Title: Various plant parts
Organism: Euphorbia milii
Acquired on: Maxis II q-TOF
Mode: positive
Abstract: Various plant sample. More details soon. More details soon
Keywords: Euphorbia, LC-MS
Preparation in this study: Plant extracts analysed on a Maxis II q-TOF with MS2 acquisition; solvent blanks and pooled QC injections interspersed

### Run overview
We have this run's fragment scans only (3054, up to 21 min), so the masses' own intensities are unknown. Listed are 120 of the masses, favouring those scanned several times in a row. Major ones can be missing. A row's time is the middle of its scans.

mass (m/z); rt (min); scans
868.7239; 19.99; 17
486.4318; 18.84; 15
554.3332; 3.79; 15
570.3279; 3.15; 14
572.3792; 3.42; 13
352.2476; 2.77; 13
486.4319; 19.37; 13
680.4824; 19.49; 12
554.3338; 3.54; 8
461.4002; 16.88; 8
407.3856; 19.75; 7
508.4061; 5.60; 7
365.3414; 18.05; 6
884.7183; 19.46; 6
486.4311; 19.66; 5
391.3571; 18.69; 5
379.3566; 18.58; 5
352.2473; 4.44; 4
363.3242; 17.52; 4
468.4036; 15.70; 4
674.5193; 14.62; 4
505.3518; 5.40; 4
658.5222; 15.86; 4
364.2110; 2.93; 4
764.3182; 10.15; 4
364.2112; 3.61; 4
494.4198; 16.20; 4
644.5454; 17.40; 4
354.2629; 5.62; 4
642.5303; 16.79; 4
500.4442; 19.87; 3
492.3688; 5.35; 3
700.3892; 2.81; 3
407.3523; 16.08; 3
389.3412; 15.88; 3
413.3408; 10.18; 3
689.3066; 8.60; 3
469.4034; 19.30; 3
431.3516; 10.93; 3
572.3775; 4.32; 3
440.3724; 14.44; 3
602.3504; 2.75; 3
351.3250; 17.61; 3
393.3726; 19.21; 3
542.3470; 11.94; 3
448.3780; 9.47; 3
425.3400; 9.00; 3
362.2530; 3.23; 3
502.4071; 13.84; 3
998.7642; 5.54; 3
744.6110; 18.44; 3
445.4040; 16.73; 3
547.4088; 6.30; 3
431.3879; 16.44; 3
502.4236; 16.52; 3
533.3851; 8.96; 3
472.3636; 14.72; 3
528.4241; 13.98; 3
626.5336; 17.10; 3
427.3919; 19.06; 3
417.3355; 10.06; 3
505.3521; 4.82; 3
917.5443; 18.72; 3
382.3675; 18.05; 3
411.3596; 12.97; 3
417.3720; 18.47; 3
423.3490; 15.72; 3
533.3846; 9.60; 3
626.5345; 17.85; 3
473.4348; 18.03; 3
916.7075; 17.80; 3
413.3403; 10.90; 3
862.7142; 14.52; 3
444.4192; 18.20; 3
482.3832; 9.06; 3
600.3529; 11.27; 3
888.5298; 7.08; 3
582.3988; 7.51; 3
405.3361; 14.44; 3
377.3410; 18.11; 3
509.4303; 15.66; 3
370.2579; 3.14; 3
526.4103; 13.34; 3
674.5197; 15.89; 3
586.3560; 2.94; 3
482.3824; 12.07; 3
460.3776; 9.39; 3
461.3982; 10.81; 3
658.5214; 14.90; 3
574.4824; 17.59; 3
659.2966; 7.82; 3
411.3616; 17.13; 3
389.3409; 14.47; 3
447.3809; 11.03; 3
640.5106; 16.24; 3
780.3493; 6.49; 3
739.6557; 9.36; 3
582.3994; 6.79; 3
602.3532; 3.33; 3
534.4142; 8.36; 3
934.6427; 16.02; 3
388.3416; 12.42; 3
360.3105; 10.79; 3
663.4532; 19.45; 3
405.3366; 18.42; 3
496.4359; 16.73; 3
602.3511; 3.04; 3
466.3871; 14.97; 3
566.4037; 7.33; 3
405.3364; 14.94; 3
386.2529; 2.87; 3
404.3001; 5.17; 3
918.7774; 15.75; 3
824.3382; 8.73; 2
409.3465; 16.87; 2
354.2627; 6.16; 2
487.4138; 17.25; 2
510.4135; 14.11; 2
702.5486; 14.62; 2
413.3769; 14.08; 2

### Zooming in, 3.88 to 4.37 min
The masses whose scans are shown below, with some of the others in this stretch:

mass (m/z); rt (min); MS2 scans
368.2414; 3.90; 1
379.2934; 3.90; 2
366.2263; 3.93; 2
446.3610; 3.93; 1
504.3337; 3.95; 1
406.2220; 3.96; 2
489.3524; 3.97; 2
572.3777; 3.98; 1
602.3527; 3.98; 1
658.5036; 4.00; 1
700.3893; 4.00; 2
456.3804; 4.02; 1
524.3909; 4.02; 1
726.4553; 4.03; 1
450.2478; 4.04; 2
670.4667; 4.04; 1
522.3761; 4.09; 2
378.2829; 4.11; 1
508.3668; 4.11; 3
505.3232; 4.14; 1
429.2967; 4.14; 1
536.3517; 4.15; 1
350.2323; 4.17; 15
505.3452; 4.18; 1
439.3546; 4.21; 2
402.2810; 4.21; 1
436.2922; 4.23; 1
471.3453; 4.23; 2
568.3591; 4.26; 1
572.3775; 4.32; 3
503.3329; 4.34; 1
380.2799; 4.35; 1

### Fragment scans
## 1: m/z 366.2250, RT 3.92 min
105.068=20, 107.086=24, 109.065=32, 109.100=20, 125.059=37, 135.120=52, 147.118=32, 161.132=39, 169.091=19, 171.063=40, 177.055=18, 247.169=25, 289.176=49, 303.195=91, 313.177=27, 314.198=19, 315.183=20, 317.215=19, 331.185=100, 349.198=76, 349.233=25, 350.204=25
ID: Ion formula probably C20H32NO5+. This scan alone may not settle the call. (p = 0.79).
Assigned peaks:
105.068 = C8H9+
107.086 = C8H11+
109.065 = C7H9O+
109.100 = C8H13+
125.059 = C7H9O2+
147.118 = C11H15+
171.063 = C8H11O4+ (loss of C12H21NO)
177.055 = C10H9O3+ (loss of C10H23NO2)
247.169 = C16H23O2+ (loss of C4H9NO3)
289.176 = C18H25O3+ (loss of C2H7NO2)
303.195 = C19H27O3+ (loss of CH5NO2)
313.177 = C20H25O3+ (loss of 2 H2O + NH3)
314.198 = C16H28NO5+ (loss of C4H4)
349.198 = C20H29O5+ (loss of NH3)

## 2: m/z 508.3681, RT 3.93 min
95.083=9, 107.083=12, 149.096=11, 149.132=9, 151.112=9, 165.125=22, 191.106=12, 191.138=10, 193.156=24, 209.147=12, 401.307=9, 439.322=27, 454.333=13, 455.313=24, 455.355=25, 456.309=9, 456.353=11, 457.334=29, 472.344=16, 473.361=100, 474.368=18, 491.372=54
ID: Mass differences fit 2 H2O to 472.344, 3 H2O to 454.333. Candidate ion formulas, none certain: C28H50N3O5+ 0.09.

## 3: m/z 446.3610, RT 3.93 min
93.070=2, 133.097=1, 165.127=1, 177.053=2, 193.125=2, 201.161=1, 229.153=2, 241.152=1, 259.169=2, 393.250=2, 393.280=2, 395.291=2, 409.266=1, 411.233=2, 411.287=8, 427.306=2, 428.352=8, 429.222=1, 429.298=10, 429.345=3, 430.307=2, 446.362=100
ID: Mass differences fit H2O to 428.352.

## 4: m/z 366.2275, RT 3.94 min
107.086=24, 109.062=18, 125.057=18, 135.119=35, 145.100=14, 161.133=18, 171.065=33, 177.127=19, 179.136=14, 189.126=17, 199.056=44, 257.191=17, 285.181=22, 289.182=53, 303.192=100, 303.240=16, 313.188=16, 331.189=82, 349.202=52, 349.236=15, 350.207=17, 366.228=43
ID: Ion formula probably C20H32NO5+. (p = 0.81).
Assigned peaks:
107.086 = C8H11+
145.100 = C11H13+
171.065 = C8H11O4+ (loss of C12H21NO)
177.127 = C12H17O+ (loss of C8H15NO4)
189.126 = C13H17O+ (loss of C7H15NO4)
257.191 = C18H25O+ (loss of C2H7NO4)
289.182 = C18H25O3+ (loss of C2H7NO2)
303.192 = C19H27O3+ (loss of CH5NO2)
331.189 = C20H27O4+ (loss of H2O + NH3)
349.202 = C20H29O5+ (loss of NH3)
366.228 = precursor

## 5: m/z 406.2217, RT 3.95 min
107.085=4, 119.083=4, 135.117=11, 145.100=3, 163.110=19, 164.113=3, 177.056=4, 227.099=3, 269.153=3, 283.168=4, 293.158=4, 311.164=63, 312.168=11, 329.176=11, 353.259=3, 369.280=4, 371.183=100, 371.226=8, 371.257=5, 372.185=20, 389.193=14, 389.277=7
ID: C22H32NO6+; most likely C22H28O6 as [M+NH4]+. No structure assigned. (p = 0.84).
Assigned peaks:
135.117 = C10H15+
163.110 = C11H15O+
283.168 = C19H23O2+ (loss of C3H9NO4)
311.164 = C20H23O3+
329.176 = C20H25O4+ (loss of C2H7NO2)
371.183 = C22H27O5+ (loss of H2O + NH3)
389.193 = C22H29O6+ (loss of NH3)

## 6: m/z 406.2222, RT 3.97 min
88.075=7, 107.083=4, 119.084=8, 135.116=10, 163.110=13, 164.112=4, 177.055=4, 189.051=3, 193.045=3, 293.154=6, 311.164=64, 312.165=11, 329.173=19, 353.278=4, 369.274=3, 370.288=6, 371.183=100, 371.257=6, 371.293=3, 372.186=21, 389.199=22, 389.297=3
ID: C22H32NO6+; most likely C22H28O6 as [M+NH4]+. No structure assigned. (p = 0.83).
Assigned peaks:
119.084 = C9H11+
135.116 = C10H15+
163.110 = C11H15O+
293.154 = C20H21O2+
311.164 = C20H23O3+
329.173 = C20H25O4+ (loss of C2H7NO2)
371.183 = C22H27O5+ (loss of H2O + NH3)
389.199 = C22H29O6+ (loss of NH3)

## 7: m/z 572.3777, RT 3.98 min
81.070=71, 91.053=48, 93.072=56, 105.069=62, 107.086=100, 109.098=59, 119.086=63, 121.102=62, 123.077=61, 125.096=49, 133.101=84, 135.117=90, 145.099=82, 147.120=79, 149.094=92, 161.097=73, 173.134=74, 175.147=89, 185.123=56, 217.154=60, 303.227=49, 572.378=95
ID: Ion formula probably C30H54NO9+. Another ion of the same compound would help confirm this. (p = 0.62).
Assigned peaks:
81.070 = C6H9+
91.053 = C7H7+
105.069 = C8H9+
107.086 = C8H11+
119.086 = C9H11+
125.096 = C8H13O+
135.117 = C10H15+
145.099 = C11H13+
149.094 = C10H13O+
161.097 = C11H13O+
173.134 = C13H17+
175.147 = C13H19+
572.378 = precursor

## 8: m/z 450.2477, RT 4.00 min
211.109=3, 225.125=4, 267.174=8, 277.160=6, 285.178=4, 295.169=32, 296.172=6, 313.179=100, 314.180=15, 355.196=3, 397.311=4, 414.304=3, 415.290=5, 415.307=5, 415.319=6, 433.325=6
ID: C24H36NO7+; most likely C24H32O7 as [M+NH4]+. No structure assigned. This scan alone may not settle the call. (p = 0.89).
Assigned peaks:
267.174 = C19H23O+ (loss of C5H13NO6)
313.179 = C20H25O3+ (loss of C4H11NO4)

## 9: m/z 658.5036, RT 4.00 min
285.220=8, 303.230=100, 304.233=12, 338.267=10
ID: Candidate ion formulas, none certain: C37H72NO6S+ 0.13.

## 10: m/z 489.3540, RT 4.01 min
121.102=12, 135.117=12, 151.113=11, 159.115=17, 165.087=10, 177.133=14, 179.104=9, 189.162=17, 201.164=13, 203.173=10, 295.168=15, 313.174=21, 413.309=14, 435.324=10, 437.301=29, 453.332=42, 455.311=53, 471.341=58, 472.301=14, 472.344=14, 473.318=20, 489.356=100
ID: Ion formula probably C30H49O5+. (p = 0.57).
Assigned peaks:
135.117 = C10H15+
151.113 = C10H15O+
159.115 = C12H15+
179.104 = C11H15O2+
189.162 = C14H21+
201.164 = C15H21+
413.309 = C27H41O3+ (loss of C3H8O2)
435.324 = C30H43O2+ (loss of 3 H2O)
437.301 = C29H41O3+
453.332 = C30H45O3+ (loss of 2 H2O)
455.311 = C29H43O4+
471.341 = C30H47O4+ (loss of H2O)
489.356 = precursor

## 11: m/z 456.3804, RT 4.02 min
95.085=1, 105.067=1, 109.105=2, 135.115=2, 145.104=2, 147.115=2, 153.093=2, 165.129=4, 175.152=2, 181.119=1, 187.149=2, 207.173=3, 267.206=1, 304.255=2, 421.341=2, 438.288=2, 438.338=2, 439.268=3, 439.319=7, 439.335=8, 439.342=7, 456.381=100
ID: Mass differences fit H2O + NH3 to 421.341.

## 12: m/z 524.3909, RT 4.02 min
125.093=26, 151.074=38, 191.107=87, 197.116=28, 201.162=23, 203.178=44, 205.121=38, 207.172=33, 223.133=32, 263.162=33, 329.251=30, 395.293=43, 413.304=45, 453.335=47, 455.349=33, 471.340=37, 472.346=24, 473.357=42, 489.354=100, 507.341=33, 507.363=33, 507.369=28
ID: Ion formula probably C30H54NO6+. This scan alone may not settle the call. (p = 0.72).
Assigned peaks:
151.074 = C9H11O2+
191.107 = C12H15O2+
197.116 = C11H17O3+
201.162 = C15H21+
203.178 = C15H23+
205.121 = C13H17O2+
207.172 = C14H23O+
223.133 = C13H19O3+
263.162 = C16H23O3+
395.293 = C27H39O2+
413.304 = C27H41O3+
453.335 = C30H45O3+
472.346 = C29H46NO4+
489.354 = C30H49O5+ (loss of H2O + NH3)
507.363 = C30H51O6+ (loss of NH3)
507.369 = C30H51O6+ (loss of NH3)

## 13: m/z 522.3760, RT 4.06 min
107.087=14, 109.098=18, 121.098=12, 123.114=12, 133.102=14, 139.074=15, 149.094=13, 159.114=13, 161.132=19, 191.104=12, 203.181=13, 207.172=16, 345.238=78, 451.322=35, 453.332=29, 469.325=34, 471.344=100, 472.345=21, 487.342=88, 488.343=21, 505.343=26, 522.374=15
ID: Composition C30H52NO6+; not identified further.

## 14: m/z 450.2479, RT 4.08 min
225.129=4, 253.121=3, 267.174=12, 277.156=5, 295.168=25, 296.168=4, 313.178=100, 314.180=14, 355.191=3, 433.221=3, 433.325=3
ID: C24H36NO7+; most likely C24H32O7 as [M+NH4]+. No structure assigned. (p = 0.88).
Assigned peaks:
267.174 = C19H23O+ (loss of C5H13NO6)
313.178 = C20H25O3+ (loss of C4H11NO4)

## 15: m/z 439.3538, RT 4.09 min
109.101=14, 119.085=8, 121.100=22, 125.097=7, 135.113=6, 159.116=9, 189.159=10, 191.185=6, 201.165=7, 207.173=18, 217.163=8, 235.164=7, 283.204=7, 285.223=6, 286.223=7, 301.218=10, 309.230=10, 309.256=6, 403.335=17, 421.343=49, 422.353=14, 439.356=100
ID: Ion formula probably C30H47O2+. (p = 0.57).
Assigned peaks:
109.101 = C8H13+
119.085 = C9H11+
125.097 = C8H13O+
159.116 = C12H15+
201.165 = C15H21+
207.173 = C14H23O+
283.204 = C20H27O+ (loss of C10H20O)
285.223 = C20H29O+ (loss of C10H18O)
301.218 = C20H29O2+ (loss of C10H18)
309.256 = C23H33+ (loss of C7H14O2)
403.335 = C30H43+ (loss of 2 H2O)
421.343 = C30H45O+ (loss of H2O)
439.356 = precursor

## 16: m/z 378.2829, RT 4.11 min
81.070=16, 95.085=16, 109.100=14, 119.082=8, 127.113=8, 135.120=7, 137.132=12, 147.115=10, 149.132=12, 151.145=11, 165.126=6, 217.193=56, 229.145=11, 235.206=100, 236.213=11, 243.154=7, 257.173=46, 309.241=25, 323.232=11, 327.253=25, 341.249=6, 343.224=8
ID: C19H40NO6+; most likely C19H36O6 as [M+NH4]+. No structure assigned. (p = 0.78).
Assigned peaks:
81.070 = C6H9+
95.085 = C7H11+
109.100 = C8H13+
127.113 = C8H15O+
137.132 = C10H17+
147.115 = C11H15+
165.126 = C11H17O+
217.193 = C16H25+
235.206 = C16H27O+

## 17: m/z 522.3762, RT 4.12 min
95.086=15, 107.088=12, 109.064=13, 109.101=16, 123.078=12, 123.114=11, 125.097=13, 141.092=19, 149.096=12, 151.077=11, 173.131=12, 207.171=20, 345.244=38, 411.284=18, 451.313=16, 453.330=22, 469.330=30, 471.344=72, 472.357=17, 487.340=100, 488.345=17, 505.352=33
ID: C30H52NO6+; most likely C30H48O6 as [M+NH4]+. No structure assigned. This scan alone may not settle the call. (p = 0.87).
Assigned peaks:
95.086 = C7H11+
109.064 = C7H9O+
109.101 = C8H13+
125.097 = C8H13O+
141.092 = C8H13O2+
149.096 = C10H13O+
173.131 = C13H17+
345.244 = C22H33O3+ (loss of C8H19NO3)
411.284 = C27H39O3+
469.330 = C30H45O4+ (loss of 2 H2O + NH3)
472.357 = C26H50NO6+ (loss of C4H2)
487.340 = C30H47O5+ (loss of H2O + NH3)
505.352 = C30H49O6+ (loss of NH3)

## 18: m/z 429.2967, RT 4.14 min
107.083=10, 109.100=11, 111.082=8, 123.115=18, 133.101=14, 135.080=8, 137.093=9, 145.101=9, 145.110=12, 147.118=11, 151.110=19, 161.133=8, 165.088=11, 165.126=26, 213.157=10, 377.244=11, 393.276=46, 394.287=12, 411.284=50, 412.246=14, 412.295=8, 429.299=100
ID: Ion formula probably C27H41O4+. This scan alone may not settle the call. (p = 0.88).
Assigned peaks:
109.100 = C8H13+
111.082 = C7H11O+
123.115 = C9H15+
135.080 = C9H11O+
145.101 = C11H13+
147.118 = C11H15+
151.110 = C10H15O+
165.126 = C11H17O+
377.244 = C26H33O2+
393.276 = C27H37O2+ (loss of 2 H2O)
411.284 = C27H39O3+ (loss of H2O)
429.299 = precursor

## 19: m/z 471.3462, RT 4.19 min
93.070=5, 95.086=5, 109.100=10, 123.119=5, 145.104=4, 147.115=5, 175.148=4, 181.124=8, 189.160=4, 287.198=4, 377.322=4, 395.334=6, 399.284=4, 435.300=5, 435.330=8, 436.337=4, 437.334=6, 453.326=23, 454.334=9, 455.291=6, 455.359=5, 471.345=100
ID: Composition C30H47O4+; not identified further. This scan alone may not settle the call.

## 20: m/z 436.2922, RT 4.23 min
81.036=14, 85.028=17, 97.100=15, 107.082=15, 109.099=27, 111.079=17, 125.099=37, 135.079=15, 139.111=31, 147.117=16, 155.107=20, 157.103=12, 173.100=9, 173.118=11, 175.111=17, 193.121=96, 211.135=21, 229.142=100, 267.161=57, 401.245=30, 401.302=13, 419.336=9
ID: Low-mass fragments fit 97.100 C7H13+.

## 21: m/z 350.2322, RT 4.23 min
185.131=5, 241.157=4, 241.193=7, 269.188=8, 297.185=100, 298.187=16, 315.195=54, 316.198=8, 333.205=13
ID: C20H32NO4+; most likely C20H28O4 as [M+NH4]+. No structure assigned. (p = 0.99).
Assigned peaks:
185.131 = C14H17+ (loss of C6H15NO4)
241.193 = C18H25+ (loss of C2H7NO4)
269.188 = C19H25O+
297.185 = C20H25O2+ (loss of 2 H2O + NH3)
315.195 = C20H27O3+ (loss of H2O + NH3)
333.205 = C20H29O4+ (loss of NH3)

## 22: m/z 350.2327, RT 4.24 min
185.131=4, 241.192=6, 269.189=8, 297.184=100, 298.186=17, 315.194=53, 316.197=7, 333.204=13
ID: C20H32NO4+; most likely C20H28O4 as [M+NH4]+. No structure assigned. (p = 0.99).
Assigned peaks:
241.192 = C18H25+ (loss of C2H7NO4)
269.189 = C19H25O+
297.184 = C20H25O2+ (loss of 2 H2O + NH3)
315.194 = C20H27O3+ (loss of H2O + NH3)
333.204 = C20H29O4+ (loss of NH3)

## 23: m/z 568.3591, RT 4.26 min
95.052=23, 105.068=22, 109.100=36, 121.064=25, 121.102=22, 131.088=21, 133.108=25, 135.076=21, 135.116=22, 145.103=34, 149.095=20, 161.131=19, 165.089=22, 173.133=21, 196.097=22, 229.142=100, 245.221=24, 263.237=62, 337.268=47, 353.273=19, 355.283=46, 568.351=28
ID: Unknown.

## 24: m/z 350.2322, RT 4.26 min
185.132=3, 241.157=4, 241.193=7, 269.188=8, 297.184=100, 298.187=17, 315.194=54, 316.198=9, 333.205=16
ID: C20H32NO4+; most likely C20H28O4 as [M+NH4]+. No structure assigned. (p = 0.99).
Assigned peaks:
241.157 = C17H21O+
241.193 = C18H25+ (loss of C2H7NO4)
269.188 = C19H25O+
297.184 = C20H25O2+ (loss of 2 H2O + NH3)
315.194 = C20H27O3+ (loss of H2O + NH3)
333.205 = C20H29O4+ (loss of NH3)

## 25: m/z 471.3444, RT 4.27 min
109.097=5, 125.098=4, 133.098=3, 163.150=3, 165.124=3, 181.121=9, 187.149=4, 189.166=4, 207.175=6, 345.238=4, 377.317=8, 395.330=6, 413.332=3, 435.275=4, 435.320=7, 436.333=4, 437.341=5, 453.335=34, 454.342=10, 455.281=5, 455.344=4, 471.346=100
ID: C30H47O4+; most likely C30H46O4 as [M+H]+. No structure assigned. This scan alone may not settle the call. (p = 0.77).
Assigned peaks:
125.098 = C8H13O+
163.150 = C12H19+
181.121 = C11H17O2+
187.149 = C14H19+
207.175 = C14H23O+
345.238 = C22H33O3+ (loss of C8H14O)
377.317 = C28H41+ (loss of C2H6O4)
395.330 = C28H43O+ (loss of C2H4O3)
435.320 = C30H43O2+ (loss of 2 H2O)
453.335 = C30H45O3+ (loss of H2O)
471.346 = precursor

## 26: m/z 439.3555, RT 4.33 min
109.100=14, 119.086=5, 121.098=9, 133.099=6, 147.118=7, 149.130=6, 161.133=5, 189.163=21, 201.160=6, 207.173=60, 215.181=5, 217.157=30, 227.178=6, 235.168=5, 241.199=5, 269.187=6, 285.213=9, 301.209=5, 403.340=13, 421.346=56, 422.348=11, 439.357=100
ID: Composition C30H47O2+; not identified further. (p = 1.00).
Assigned peaks:
109.100 = C8H13+
119.086 = C9H11+
147.118 = C11H15+
189.163 = C14H21+
207.173 = C14H23O+
215.181 = C16H23+
217.157 = C15H21O+
227.178 = C17H23+
235.168 = C15H23O2+
269.187 = C19H25O+ (loss of C11H22O)
403.340 = C30H43+ (loss of 2 H2O)
421.346 = C30H45O+ (loss of H2O)
439.357 = precursor

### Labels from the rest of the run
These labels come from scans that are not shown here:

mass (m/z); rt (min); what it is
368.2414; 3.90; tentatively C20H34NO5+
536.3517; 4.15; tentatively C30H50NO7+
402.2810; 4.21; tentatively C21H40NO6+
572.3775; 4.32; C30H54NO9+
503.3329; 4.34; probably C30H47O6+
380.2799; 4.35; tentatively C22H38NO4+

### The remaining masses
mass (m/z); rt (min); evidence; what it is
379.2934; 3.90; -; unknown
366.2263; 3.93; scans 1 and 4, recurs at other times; tentatively C20H32NO5+ (perhaps background, or a peak's tail)
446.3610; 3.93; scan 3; unknown
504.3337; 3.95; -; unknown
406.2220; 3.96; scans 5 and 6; probably C22H28O6 [M+NH4]+
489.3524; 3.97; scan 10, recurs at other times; tentatively C30H49O5+ (perhaps background, or a peak's tail)
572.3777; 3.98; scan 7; tentatively C30H54NO9+
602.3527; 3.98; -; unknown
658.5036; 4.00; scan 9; unknown
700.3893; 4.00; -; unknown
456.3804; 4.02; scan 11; unknown
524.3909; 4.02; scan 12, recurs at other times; tentatively C30H54NO6+ (perhaps background, or a peak's tail)
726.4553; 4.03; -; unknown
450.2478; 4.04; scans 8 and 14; probably C24H32O7 [M+NH4]+
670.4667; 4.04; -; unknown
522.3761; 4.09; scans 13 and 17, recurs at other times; probably C30H48O6 [M+NH4]+ (perhaps background, or a peak's tail)
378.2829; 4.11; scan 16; probably C19H36O6 [M+NH4]+
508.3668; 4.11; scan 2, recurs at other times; unknown (perhaps background, or a peak's tail)
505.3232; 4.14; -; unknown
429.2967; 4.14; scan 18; tentatively C27H41O4+
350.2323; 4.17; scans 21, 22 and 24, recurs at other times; probably C20H28O4 [M+NH4]+ (perhaps background, or a peak's tail)
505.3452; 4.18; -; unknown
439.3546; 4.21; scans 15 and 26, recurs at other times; tentatively C30H47O2+ (perhaps background, or a peak's tail)
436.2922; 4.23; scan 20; unknown
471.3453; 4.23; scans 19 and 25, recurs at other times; probably C30H46O4 [M+H]+ (perhaps background, or a peak's tail)
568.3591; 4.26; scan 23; unknown